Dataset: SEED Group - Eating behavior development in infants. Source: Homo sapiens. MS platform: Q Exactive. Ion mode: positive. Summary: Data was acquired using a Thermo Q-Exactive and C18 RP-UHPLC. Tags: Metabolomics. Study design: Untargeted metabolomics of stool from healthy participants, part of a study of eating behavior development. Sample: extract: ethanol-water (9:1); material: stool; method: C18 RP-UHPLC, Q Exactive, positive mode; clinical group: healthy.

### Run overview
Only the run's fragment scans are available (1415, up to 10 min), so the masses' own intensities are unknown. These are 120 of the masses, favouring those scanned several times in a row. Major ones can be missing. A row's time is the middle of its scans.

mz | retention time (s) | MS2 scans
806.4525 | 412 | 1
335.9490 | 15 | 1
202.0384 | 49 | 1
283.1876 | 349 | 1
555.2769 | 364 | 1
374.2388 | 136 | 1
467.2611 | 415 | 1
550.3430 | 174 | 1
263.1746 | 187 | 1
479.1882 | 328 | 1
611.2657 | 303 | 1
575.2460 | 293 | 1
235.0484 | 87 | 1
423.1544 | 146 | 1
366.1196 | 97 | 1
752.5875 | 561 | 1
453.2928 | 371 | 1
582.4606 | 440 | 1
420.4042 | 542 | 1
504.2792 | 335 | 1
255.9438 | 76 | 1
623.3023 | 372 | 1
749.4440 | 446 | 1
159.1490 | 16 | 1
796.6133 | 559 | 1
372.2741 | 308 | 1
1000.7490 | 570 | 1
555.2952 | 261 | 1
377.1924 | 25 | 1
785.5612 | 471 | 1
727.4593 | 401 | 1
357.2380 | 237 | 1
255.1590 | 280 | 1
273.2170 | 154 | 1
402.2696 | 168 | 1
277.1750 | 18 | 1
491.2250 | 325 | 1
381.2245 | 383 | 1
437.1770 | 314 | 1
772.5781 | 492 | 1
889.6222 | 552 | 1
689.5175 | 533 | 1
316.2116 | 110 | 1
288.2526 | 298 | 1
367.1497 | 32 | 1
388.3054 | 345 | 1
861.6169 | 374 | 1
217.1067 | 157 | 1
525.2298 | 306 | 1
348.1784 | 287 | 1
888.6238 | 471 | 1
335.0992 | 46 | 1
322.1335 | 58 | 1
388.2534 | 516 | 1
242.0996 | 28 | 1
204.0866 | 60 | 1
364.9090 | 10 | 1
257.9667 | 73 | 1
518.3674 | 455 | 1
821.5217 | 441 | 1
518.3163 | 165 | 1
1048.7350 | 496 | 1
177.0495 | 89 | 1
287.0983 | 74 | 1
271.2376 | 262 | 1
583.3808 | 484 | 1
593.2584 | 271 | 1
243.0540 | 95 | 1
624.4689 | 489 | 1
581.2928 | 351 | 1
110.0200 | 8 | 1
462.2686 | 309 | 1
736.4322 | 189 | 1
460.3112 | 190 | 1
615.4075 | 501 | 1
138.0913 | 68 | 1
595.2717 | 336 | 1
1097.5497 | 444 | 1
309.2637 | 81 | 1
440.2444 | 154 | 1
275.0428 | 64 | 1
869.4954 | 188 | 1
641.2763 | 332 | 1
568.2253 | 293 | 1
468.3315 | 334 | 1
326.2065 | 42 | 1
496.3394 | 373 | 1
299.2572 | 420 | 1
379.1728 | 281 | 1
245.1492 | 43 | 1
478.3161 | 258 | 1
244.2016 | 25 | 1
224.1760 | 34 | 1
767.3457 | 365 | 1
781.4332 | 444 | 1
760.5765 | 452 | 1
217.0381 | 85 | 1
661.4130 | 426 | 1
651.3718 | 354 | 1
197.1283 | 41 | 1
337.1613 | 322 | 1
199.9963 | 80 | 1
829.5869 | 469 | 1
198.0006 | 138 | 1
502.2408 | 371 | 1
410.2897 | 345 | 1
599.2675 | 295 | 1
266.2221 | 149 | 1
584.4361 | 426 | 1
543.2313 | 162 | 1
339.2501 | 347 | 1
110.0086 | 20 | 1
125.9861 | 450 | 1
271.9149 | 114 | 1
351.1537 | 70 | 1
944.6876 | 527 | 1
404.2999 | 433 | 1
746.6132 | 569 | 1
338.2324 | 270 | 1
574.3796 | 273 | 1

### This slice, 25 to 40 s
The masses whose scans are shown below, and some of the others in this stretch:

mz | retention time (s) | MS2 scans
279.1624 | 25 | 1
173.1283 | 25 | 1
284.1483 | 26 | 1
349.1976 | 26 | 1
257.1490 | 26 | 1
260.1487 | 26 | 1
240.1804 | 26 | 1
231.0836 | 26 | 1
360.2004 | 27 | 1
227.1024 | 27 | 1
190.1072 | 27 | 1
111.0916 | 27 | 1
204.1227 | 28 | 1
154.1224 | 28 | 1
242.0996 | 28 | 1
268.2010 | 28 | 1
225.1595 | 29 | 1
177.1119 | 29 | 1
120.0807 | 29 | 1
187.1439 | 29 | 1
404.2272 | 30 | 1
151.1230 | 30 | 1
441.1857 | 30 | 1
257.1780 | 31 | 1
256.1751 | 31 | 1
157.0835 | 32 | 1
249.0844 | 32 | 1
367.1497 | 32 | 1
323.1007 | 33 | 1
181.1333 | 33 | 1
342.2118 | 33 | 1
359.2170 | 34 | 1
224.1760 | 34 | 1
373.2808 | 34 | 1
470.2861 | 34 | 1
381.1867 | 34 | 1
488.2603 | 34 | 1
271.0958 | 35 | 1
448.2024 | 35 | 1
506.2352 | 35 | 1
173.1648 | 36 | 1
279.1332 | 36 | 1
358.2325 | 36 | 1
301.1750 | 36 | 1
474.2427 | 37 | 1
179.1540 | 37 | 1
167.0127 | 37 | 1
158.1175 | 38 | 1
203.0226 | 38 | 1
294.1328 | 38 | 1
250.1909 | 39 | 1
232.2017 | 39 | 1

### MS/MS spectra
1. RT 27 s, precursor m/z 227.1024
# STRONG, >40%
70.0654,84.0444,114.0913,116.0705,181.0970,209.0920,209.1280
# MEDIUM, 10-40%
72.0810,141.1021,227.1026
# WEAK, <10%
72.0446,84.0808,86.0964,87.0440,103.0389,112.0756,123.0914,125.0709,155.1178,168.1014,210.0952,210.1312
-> Tentative: PyroGlu-Pro (C10H14N2O4, [M+H]+), O=C1CCC(C(=O)N2CCCC2C(=O)O)N1, or a close isomer. Compound class: Organic acids and derivatives / Carboxylic acids and derivatives.
Annotated peaks: 70.0654: C4H8N+; 72.0810: C4H10N+; 84.0444: C4H6NO+; 84.0808: C5H10N+; 86.0964: C5H12N+; 114.0913: C6H12NO+; 116.0705: C5H10NO2+; 125.0709: C6H9N2O+; 141.1021: C7H13N2O+; 181.0970: C9H13N2O2+; 209.0920: C10H13N2O3+; 227.1026: C10H15N2O4+ precursor

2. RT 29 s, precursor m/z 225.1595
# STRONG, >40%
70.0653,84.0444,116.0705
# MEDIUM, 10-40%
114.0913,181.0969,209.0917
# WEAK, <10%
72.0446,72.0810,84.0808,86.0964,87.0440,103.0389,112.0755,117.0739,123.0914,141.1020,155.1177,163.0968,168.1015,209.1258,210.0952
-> Likely formula C12H20N2O2 ([M+H]+, ion C12H21N2O2+).
Annotated peaks: 70.0653: C4H8N+; 72.0810: C4H10N+; 84.0444: C4H6NO+; 86.0964: C5H12N+; 114.0913: C6H12NO+; 116.0705: C5H10NO2+; 141.1020: C7H13N2O+; 181.0969: C9H13N2O2+

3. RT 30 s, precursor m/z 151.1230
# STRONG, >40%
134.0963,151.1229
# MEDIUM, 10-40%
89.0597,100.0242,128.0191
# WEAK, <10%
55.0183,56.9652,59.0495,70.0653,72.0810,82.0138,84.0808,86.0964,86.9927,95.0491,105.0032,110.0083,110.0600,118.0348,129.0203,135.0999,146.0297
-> Likely formula C9H14N2 ([M+H]+, ion C9H15N2+). A better scan would help confirm this.
Annotated peaks: 70.0653: C4H8N+; 72.0810: C4H10N+; 134.0963: C9H12N+; 151.1229: C9H15N2+ precursor

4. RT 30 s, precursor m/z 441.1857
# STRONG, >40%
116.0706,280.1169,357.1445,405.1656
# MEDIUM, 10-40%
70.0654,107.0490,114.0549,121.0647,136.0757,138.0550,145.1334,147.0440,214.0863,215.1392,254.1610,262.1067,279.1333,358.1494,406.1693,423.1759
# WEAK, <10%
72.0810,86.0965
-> Likely formula C20H28N2O9 ([M+H]+, ion C20H29N2O9+).
Chance of each structure for C20H28N2O9 [M+H]+: O=C(CNC(Cc1ccc(O)cc1)C(=O)N1CCCC1C(=O)O)C(O)C(O)C(O)CO (in silico): 0.09; O=C(O)C1CCCN1C(=O)C(Cc1ccc(O)cc1)NCC1(O)OC(CO)C(O)C1O (in silico): 0.05; none of these: 0.86
Annotated peaks: 70.0654: C4H8N+; 72.0810: C4H10N+; 86.0965: C5H12N+; 107.0490: C7H7O+; 114.0549: C5H8NO2+; 116.0706: C5H10NO2+; 121.0647: C8H9O+; 136.0757: C8H10NO+; 138.0550: C7H8NO2+; 145.1334: C7H17N2O+; 147.0440: C9H7O2+; 214.0863: C13H12NO2+; 215.1392: C10H19N2O3+; 262.1067: C14H16NO4+; 279.1333: C14H19N2O4+; 280.1169: C14H18NO5+; 357.1445: C19H21N2O5+; 405.1656: C20H25N2O7+; 423.1759: C20H27N2O8+

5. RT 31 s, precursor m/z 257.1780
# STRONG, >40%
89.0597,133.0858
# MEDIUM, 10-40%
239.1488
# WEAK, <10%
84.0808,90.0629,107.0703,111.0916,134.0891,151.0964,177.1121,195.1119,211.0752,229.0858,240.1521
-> No annotation.

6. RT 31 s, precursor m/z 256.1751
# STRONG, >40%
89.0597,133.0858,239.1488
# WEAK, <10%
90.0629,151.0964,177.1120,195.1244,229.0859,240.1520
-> Likely pentaethylene glycol, OCCOCCOCCOCCOCCO or a close isomer (C10H22O6, [M+NH4]+). Likely class: Organooxygen compounds.
Chance of each structure for C10H22O6 [M+NH4]+: pentaethylene glycol, OCCOCCOCCOCCOCCO: 0.46; none of these: 0.54
Annotated peaks: 89.0597: C4H9O2+; 151.0964: C6H15O4+; 177.1120: C8H17O4+; 239.1488: C10H23O6+

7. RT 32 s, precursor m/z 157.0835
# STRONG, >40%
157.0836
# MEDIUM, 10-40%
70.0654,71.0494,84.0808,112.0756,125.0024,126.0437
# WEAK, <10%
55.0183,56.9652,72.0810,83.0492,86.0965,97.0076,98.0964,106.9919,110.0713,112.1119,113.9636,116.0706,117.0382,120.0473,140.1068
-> By mass alone: 116.0706 C5H10NO2+, 112.0756 C6H10NO+, 110.0713 C5H8N3+, 84.0808 C5H10N+, 83.0492 C5H7O+. Possible markers: 84.0808 (lysine or pipecolate immonium).

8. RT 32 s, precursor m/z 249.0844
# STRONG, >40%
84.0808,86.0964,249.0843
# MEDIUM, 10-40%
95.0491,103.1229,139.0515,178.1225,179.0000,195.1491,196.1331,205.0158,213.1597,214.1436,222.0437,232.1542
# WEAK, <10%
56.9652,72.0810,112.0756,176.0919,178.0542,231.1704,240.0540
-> Elutes with scan 1, and the two masses fit one molecule, C10H14N2O4, as [M+H]+ there and [M+Na]+ here. The ion is then C10H14N2NaO4+.
Chance of each structure for C10H14N2O4 [M+Na]+: 4-[4-(aminocarbonyl)piperidino]-4-oxobut-2-enoic acid, NC(=O)C1CCN(C(=O)C=CC(=O)O)CC1: 0.10; (3,4,5-trimethoxyphenyl)urea, COc1cc(NC(N)=O)cc(OC)c1OC: 0.03; none of these: 0.87
Annotated peaks: 72.0810: C4H10N+; 84.0808: C5H10N+; 86.0964: C5H12N+; 95.0491: C6H7O+; 112.0756: C6H10NO+; 249.0843: C10H14N2NaO4+ precursor

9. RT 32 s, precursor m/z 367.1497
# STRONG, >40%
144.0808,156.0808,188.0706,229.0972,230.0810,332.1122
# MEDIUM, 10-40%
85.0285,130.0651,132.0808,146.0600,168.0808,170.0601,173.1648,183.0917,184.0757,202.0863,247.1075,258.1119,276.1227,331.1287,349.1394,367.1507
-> [M+H]+ of C17H22N2O7; best candidate, uncertain: Tryptophan 2-C-mannoside, NC(Cc1c(C2OC(CO)C(O)C(O)C2O)[nH]c2ccccc12)C(=O)O.
Chance of each structure for C17H22N2O7 [M+H]+: Tryptophan 2-C-mannoside, NC(Cc1c(C2OC(CO)C(O)C(O)C2O)[nH]c2ccccc12)C(=O)O: 0.51; 1-beta-D-Glucopyranosyl-L-tryptophan, NC(Cc1cn(C2OC(CO)C(O)C(O)C2O)c2ccccc12)C(=O)O: 0.12; O=C(O)C1Cc2c([nH]c3ccccc23)C(C(O)C(O)C(O)C(O)CO)N1: 0.07; NC(Cc1c[nH]c2ccccc12)C(=O)OC1C(O)OC(CO)C(O)C1O: 0.03; none of these: 0.27
Annotated peaks: 85.0285: C4H5O2+; 130.0651: C9H8N+; 132.0808: C9H10N+; 144.0808: C10H10N+; 146.0600: C9H8NO+; 156.0808: C11H10N+; 168.0808: C12H10N+; 170.0601: C11H8NO+; 183.0917: C12H11N2+; 184.0757: C12H10NO+; 188.0706: C11H10NO2+; 202.0863: C12H12NO2+; 229.0972: C13H13N2O2+; 230.0810: C13H12NO3+; 247.1075: C13H15N2O3+; 258.1119: C15H16NO3+; 276.1227: C15H18NO4+; 331.1287: C17H19N2O5+; 332.1122: C17H18NO6+; 349.1394: C17H21N2O6+; 367.1507: C17H23N2O7+ precursor

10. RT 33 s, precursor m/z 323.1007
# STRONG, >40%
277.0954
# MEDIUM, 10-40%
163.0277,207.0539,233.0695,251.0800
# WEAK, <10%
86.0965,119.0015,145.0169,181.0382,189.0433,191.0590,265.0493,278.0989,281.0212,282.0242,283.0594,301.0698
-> Reads as metal adduct ion.

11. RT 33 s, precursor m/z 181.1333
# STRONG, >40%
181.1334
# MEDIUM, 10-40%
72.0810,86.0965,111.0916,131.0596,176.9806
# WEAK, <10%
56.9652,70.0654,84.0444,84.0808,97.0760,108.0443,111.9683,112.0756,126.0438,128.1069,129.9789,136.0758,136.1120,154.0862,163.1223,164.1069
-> Likely formula C10H16N2O ([M+H]+, ion C10H17N2O+).
Annotated peaks: 70.0654: C4H8N+; 72.0810: C4H10N+; 84.0444: C4H6NO+; 84.0808: C5H10N+; 86.0965: C5H12N+; 97.0760: C5H9N2+; 108.0443: C6H6NO+; 111.0916: C6H11N2+; 112.0756: C6H10NO+; 128.1069: C7H14NO+; 136.0758: C8H10NO+; 136.1120: C9H14N+; 163.1223: C10H15N2+; 164.1069: C10H14NO+; 181.1334: C10H17N2O+ precursor

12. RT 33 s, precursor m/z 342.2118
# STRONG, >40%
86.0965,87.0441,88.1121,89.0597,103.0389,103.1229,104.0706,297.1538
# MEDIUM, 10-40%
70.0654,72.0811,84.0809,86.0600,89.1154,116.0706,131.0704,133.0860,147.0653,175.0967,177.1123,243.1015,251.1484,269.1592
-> Ion formula probably C14H32NO8+. A better scan would help confirm this.
Annotated peaks: 87.0441: C4H7O2+; 89.0597: C4H9O2+; 103.0389: C4H7O3+; 131.0704: C6H11O3+; 147.0653: C6H11O4+; 175.0967: C8H15O4+; 177.1123: C8H17O4+; 251.1484: C11H23O6+; 269.1592: C11H25O7+; 297.1538: C12H25O8+

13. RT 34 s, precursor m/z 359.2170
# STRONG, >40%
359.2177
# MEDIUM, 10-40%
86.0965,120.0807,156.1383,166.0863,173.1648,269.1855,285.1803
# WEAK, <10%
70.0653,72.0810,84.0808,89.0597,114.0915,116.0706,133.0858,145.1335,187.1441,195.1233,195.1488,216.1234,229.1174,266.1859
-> Ion formula probably C17H31N2O6+.
Annotated peaks: 70.0653: C4H8N+; 72.0810: C4H10N+; 84.0808: C5H10N+; 86.0965: C5H12N+; 89.0597: C4H9O2+; 114.0915: C6H12NO+; 116.0706: C5H10NO2+; 120.0807: C8H10N+; 145.1335: C7H17N2O+; 156.1383: C9H18NO+; 166.0863: C9H12NO2+; 173.1648: C9H21N2O+; 187.1441: C9H19N2O2+; 195.1233: C8H19O5+; 195.1488: C11H19N2O+; 216.1234: C10H18NO4+; 229.1174: C10H17N2O4+; 269.1855: C14H25N2O3+; 285.1803: C14H25N2O4+; 359.2177: C17H31N2O6+ precursor

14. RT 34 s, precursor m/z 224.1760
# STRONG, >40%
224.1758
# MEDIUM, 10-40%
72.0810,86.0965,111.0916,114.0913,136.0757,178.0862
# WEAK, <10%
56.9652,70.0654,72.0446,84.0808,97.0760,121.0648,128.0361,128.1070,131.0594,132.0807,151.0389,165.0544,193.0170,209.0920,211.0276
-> The ion is C12H22N3O+. A better scan would help confirm this.
Annotated peaks: 70.0654: C4H8N+; 72.0446: C3H6NO+; 72.0810: C4H10N+; 84.0808: C5H10N+; 86.0965: C5H12N+; 97.0760: C5H9N2+; 111.0916: C6H11N2+; 114.0913: C6H12NO+; 121.0648: C8H9O+; 128.1070: C7H14NO+; 132.0807: C9H10N+; 136.0757: C8H10NO+; 224.1758: C12H22N3O+ precursor

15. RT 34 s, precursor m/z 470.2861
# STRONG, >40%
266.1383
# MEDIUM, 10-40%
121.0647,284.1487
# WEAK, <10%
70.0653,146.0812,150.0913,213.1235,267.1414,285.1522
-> Tentative formulas, best first: C23H40N3O7+ 0.48. By mass alone: 146.0812 C6H12NO3+, 121.0647 C8H9O+.

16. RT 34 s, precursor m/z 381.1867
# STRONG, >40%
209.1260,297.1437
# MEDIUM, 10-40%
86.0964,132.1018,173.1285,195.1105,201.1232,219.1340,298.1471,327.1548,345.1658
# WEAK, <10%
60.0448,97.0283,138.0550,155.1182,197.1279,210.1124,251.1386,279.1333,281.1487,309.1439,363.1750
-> Likely formula C15H28N2O9 ([M+H]+, ion C15H29N2O9+). Likely class: Carboxylic acids and derivatives.
Annotated peaks: 60.0448: C2H6NO+; 86.0964: C5H12N+; 97.0283: C5H5O2+; 132.1018: C6H14NO2+; 138.0550: C7H8NO2+; 173.1285: C8H17N2O2+; 197.1279: C10H17N2O2+; 201.1232: C9H17N2O3+; 219.1340: C9H19N2O4+; 251.1386: C13H19N2O3+; 279.1333: C14H19N2O4+; 281.1487: C14H21N2O4+; 297.1437: C14H21N2O5+; 309.1439: C15H21N2O5+; 327.1548: C15H23N2O6+; 345.1658: C15H25N2O7+; 363.1750: C15H27N2O8+

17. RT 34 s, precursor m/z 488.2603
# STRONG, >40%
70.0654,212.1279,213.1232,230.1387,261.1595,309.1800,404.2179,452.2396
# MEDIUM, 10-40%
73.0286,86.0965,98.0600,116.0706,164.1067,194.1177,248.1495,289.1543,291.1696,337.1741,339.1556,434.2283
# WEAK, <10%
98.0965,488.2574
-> Likely formula C22H37N3O9 ([M+H]+, ion C22H38N3O9+).
Chance of each structure for C22H37N3O9 [M+H]+: CC(C)CC(NCC(=O)C(O)C(O)C(O)CO)C(=O)N1CCCC1C(=O)N1CCCC1C(=O)O (in silico): 0.09; CCC(C)C(NCC(=O)C(O)C(O)C(O)CO)C(=O)N1CCCC1C(=O)N1CCCC1C(=O)O (in silico): 0.05; none of these: 0.86
Annotated peaks: 70.0654: C4H8N+; 73.0286: C3H5O2+; 86.0965: C5H12N+; 98.0600: C5H8NO+; 98.0965: C6H12N+; 116.0706: C5H10NO2+; 164.1067: C10H14NO+; 194.1177: C11H16NO2+; 212.1279: C11H18NO3+; 213.1232: C10H17N2O3+; 230.1387: C11H20NO4+; 248.1495: C11H22NO5+; 261.1595: C15H21N2O2+; 291.1696: C16H23N2O3+; 309.1800: C16H25N2O4+; 337.1741: C17H25N2O5+; 339.1556: C16H23N2O6+; 404.2179: C21H30N3O5+; 434.2283: C22H32N3O6+; 452.2396: C22H34N3O7+; 488.2574: C22H38N3O9+ precursor

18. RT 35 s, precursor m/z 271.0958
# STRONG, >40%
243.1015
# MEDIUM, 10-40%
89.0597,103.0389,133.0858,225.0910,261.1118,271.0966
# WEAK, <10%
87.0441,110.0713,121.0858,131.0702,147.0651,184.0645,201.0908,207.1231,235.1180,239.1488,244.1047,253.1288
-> Tentative formulas, best first: C16H15O4+ 0.89; C8H19N2O6S+ 0.09. If right, neutral C16H14O4, [M+H]+. If C16H15O4+: assigned product ions: 243.1015 C15H15O3+, 225.0910 C15H13O2+, 103.0389 C4H7O3+, 87.0441 C4H7O2+. Neutral losses: CO to 243.1015, CH2O2 to 225.0910.

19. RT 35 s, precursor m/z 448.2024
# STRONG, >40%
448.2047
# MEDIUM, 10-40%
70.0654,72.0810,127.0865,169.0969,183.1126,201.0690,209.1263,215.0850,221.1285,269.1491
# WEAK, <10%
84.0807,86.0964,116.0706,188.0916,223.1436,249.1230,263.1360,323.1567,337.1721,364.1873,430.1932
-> Tentative formulas, best first: C17H30N5O9+ 0.18. Neutral losses: H2O to 430.1932. By mass alone: 169.0969 C8H13N2O2+, 127.0865 C6H11N2O+, 116.0706 C5H10NO2+, 86.0964 C5H12N+, 84.0807 C5H10N+, 72.0810 C4H10N+, 70.0654 C4H8N+. Possible markers: 86.0964 (leucine or isoleucine immonium), 84.0807 (lysine or pipecolate immonium), 70.0654 (proline immonium).

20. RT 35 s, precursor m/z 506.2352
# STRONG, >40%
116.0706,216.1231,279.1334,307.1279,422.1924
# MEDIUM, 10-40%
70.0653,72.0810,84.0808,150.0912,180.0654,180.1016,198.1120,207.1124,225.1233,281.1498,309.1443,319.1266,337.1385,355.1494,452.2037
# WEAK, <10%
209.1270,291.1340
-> Neutral losses: 3 H2O to 452.2037. By mass alone: 150.0912 C9H12NO+, 116.0706 C5H10NO2+, 84.0808 C5H10N+, 72.0810 C4H10N+, 70.0653 C4H8N+.

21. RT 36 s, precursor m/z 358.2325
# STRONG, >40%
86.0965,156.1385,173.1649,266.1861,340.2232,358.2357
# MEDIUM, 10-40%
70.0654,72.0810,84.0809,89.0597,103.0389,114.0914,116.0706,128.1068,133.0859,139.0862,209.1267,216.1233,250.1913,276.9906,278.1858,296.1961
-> Tentative formulas, best first: C17H32N3O5+ 0.88. If right, neutral C17H31N3O5, [M+H]+. If C17H32N3O5+: assigned ions: 340.2232 C17H30N3O4+, 296.1961 C15H26N3O3+, 278.1858 C15H24N3O2+, 266.1861 C14H24N3O2+, 250.1913 C14H24N3O+, 216.1233 C10H18NO4+, 173.1649 C9H21N2O+, 156.1385 C9H18NO+, 139.0862 C7H11N2O+, 128.1068 C7H14NO+, 116.0706 C5H10NO2+, 114.0914 C6H12NO+, 103.0389 C4H7O3+, 86.0965 C5H12N+, 84.0809 C5H10N+, 72.0810 C4H10N+, 70.0654 C4H8N+. Neutral losses: H2O to 340.2232.

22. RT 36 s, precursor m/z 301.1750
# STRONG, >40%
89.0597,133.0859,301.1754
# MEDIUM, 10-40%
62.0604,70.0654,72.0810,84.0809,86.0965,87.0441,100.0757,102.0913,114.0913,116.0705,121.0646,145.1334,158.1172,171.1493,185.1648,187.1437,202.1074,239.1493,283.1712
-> Ion formula probably C14H25N2O5+. A better scan would help confirm this.
Annotated peaks: 62.0604: C2H8NO+; 70.0654: C4H8N+; 72.0810: C4H10N+; 84.0809: C5H10N+; 86.0965: C5H12N+; 87.0441: C4H7O2+; 89.0597: C4H9O2+; 100.0757: C5H10NO+; 102.0913: C5H12NO+; 114.0913: C6H12NO+; 116.0705: C5H10NO2+; 121.0646: C8H9O+; 145.1334: C7H17N2O+; 158.1172: C8H16NO2+; 171.1493: C9H19N2O+; 185.1648: C10H21N2O+; 187.1437: C9H19N2O2+; 202.1074: C9H16NO4+; 301.1754: C14H25N2O5+ precursor

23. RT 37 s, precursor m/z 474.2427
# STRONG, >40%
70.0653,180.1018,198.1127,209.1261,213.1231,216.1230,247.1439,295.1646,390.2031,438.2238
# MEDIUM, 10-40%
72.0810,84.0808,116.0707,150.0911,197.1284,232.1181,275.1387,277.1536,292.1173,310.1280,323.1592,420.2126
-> Likely formula C21H35N3O9 ([M+H]+, ion C21H36N3O9+).
Chance of each structure for C21H35N3O9 [M+H]+: CC(C)C(NCC(=O)C(O)C(O)C(O)CO)C(=O)N1CCCC1C(=O)N1CCCC1C(=O)O (in silico): 0.21; none of these: 0.79
Annotated peaks: 70.0653: C4H8N+; 72.0810: C4H10N+; 84.0808: C5H10N+; 116.0707: C5H10NO2+; 150.0911: C9H12NO+; 180.1018: C10H14NO2+; 197.1284: C10H17N2O2+; 198.1127: C10H16NO3+; 213.1231: C10H17N2O3+; 216.1230: C10H18NO4+; 232.1181: C10H18NO5+; 247.1439: C14H19N2O2+; 277.1536: C15H21N2O3+; 295.1646: C15H23N2O4+; 310.1280: C15H20NO6+; 323.1592: C16H23N2O5+; 390.2031: C20H28N3O5+; 420.2126: C21H30N3O6+; 438.2238: C21H32N3O7+

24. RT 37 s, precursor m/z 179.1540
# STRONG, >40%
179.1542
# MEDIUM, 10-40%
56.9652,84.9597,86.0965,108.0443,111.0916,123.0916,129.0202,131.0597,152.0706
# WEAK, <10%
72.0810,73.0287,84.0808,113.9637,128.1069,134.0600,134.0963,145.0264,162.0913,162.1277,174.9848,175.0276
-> Ion formula probably C11H19N2+.

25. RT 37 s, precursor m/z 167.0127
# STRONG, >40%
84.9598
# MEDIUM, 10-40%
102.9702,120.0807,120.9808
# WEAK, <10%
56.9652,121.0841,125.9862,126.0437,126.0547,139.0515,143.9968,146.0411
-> Probably not a sample metabolite as such: calcium adduct ion, CaC5H7N2O2+.

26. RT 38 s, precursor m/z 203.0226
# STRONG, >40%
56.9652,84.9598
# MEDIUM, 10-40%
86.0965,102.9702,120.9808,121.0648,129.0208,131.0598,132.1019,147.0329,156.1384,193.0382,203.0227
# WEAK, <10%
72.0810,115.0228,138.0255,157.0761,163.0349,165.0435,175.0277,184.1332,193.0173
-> Probably not a sample metabolite as such: calcium adduct ion, CaC6H11O5+.

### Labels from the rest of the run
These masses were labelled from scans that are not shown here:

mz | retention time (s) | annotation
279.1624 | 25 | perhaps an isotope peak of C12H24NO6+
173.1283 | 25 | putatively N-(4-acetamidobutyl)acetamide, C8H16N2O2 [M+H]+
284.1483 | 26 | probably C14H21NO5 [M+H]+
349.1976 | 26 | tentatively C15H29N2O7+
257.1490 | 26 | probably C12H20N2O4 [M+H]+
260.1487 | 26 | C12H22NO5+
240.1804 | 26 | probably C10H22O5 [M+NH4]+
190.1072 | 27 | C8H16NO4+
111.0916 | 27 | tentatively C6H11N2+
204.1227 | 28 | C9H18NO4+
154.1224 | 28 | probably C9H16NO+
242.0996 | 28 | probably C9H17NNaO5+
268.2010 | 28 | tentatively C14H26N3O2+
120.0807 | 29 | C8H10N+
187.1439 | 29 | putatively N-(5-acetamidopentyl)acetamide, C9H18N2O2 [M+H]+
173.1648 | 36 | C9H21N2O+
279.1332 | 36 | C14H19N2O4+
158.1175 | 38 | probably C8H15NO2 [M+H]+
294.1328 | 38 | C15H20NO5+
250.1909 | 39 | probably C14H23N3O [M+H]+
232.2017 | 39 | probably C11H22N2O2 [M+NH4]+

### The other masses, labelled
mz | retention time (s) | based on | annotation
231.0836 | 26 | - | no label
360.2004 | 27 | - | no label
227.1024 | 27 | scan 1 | tentatively PyroGlu-Pro or an isomer, C10H14N2O4 [M+H]+
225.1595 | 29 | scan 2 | probably C12H20N2O2 [M+H]+
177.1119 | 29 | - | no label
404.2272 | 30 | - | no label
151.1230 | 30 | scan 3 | probably C9H14N2 [M+H]+
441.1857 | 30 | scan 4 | probably C20H28N2O9 [M+H]+
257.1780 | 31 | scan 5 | no label
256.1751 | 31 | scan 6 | likely pentaethylene glycol or an isomer, C10H22O6 [M+NH4]+, usually a lab contaminant
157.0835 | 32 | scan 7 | no label
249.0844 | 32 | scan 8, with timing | probably [M+Na]+ of the molecule that gives 227.1024 (tentatively PyroGlu-Pro or an isomer)
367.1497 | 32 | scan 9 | tentatively Tryptophan 2-C-mannoside, C17H22N2O7 [M+H]+
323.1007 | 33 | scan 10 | probably a metal adduct ion
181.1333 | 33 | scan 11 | probably C10H16N2O [M+H]+
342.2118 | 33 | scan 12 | tentatively C14H32NO8+
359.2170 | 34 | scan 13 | tentatively C17H31N2O6+
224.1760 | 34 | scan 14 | probably C12H22N3O+
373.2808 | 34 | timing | probably [2M+H]+ of the molecule that gives 187.1439 (putatively N-(5-acetamidopentyl)acetamide)
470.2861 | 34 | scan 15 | no label
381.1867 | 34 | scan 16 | probably C15H28N2O9 [M+H]+
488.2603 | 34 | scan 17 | probably C22H37N3O9 [M+H]+
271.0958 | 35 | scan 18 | no label
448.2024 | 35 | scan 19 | no label
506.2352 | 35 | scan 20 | no label
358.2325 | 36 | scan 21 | no label
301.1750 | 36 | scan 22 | tentatively C14H25N2O5+
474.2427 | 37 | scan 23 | probably C21H35N3O9 [M+H]+
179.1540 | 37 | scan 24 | tentatively C11H19N2+
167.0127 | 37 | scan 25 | probably a calcium adduct ion
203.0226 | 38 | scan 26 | probably a calcium adduct ion

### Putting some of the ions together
- At 27 s, 2 masses probably come from one molecule, tentatively PyroGlu-Pro or an isomer (C10H14N2O4): 227.1024 [M+H]+ and 249.0844 [M+Na]+.
- At 29 s, 2 masses probably come from one molecule, putatively N-(5-acetamidopentyl)acetamide (C9H18N2O2): 187.1439 [M+H]+ and 373.2808 [2M+H]+.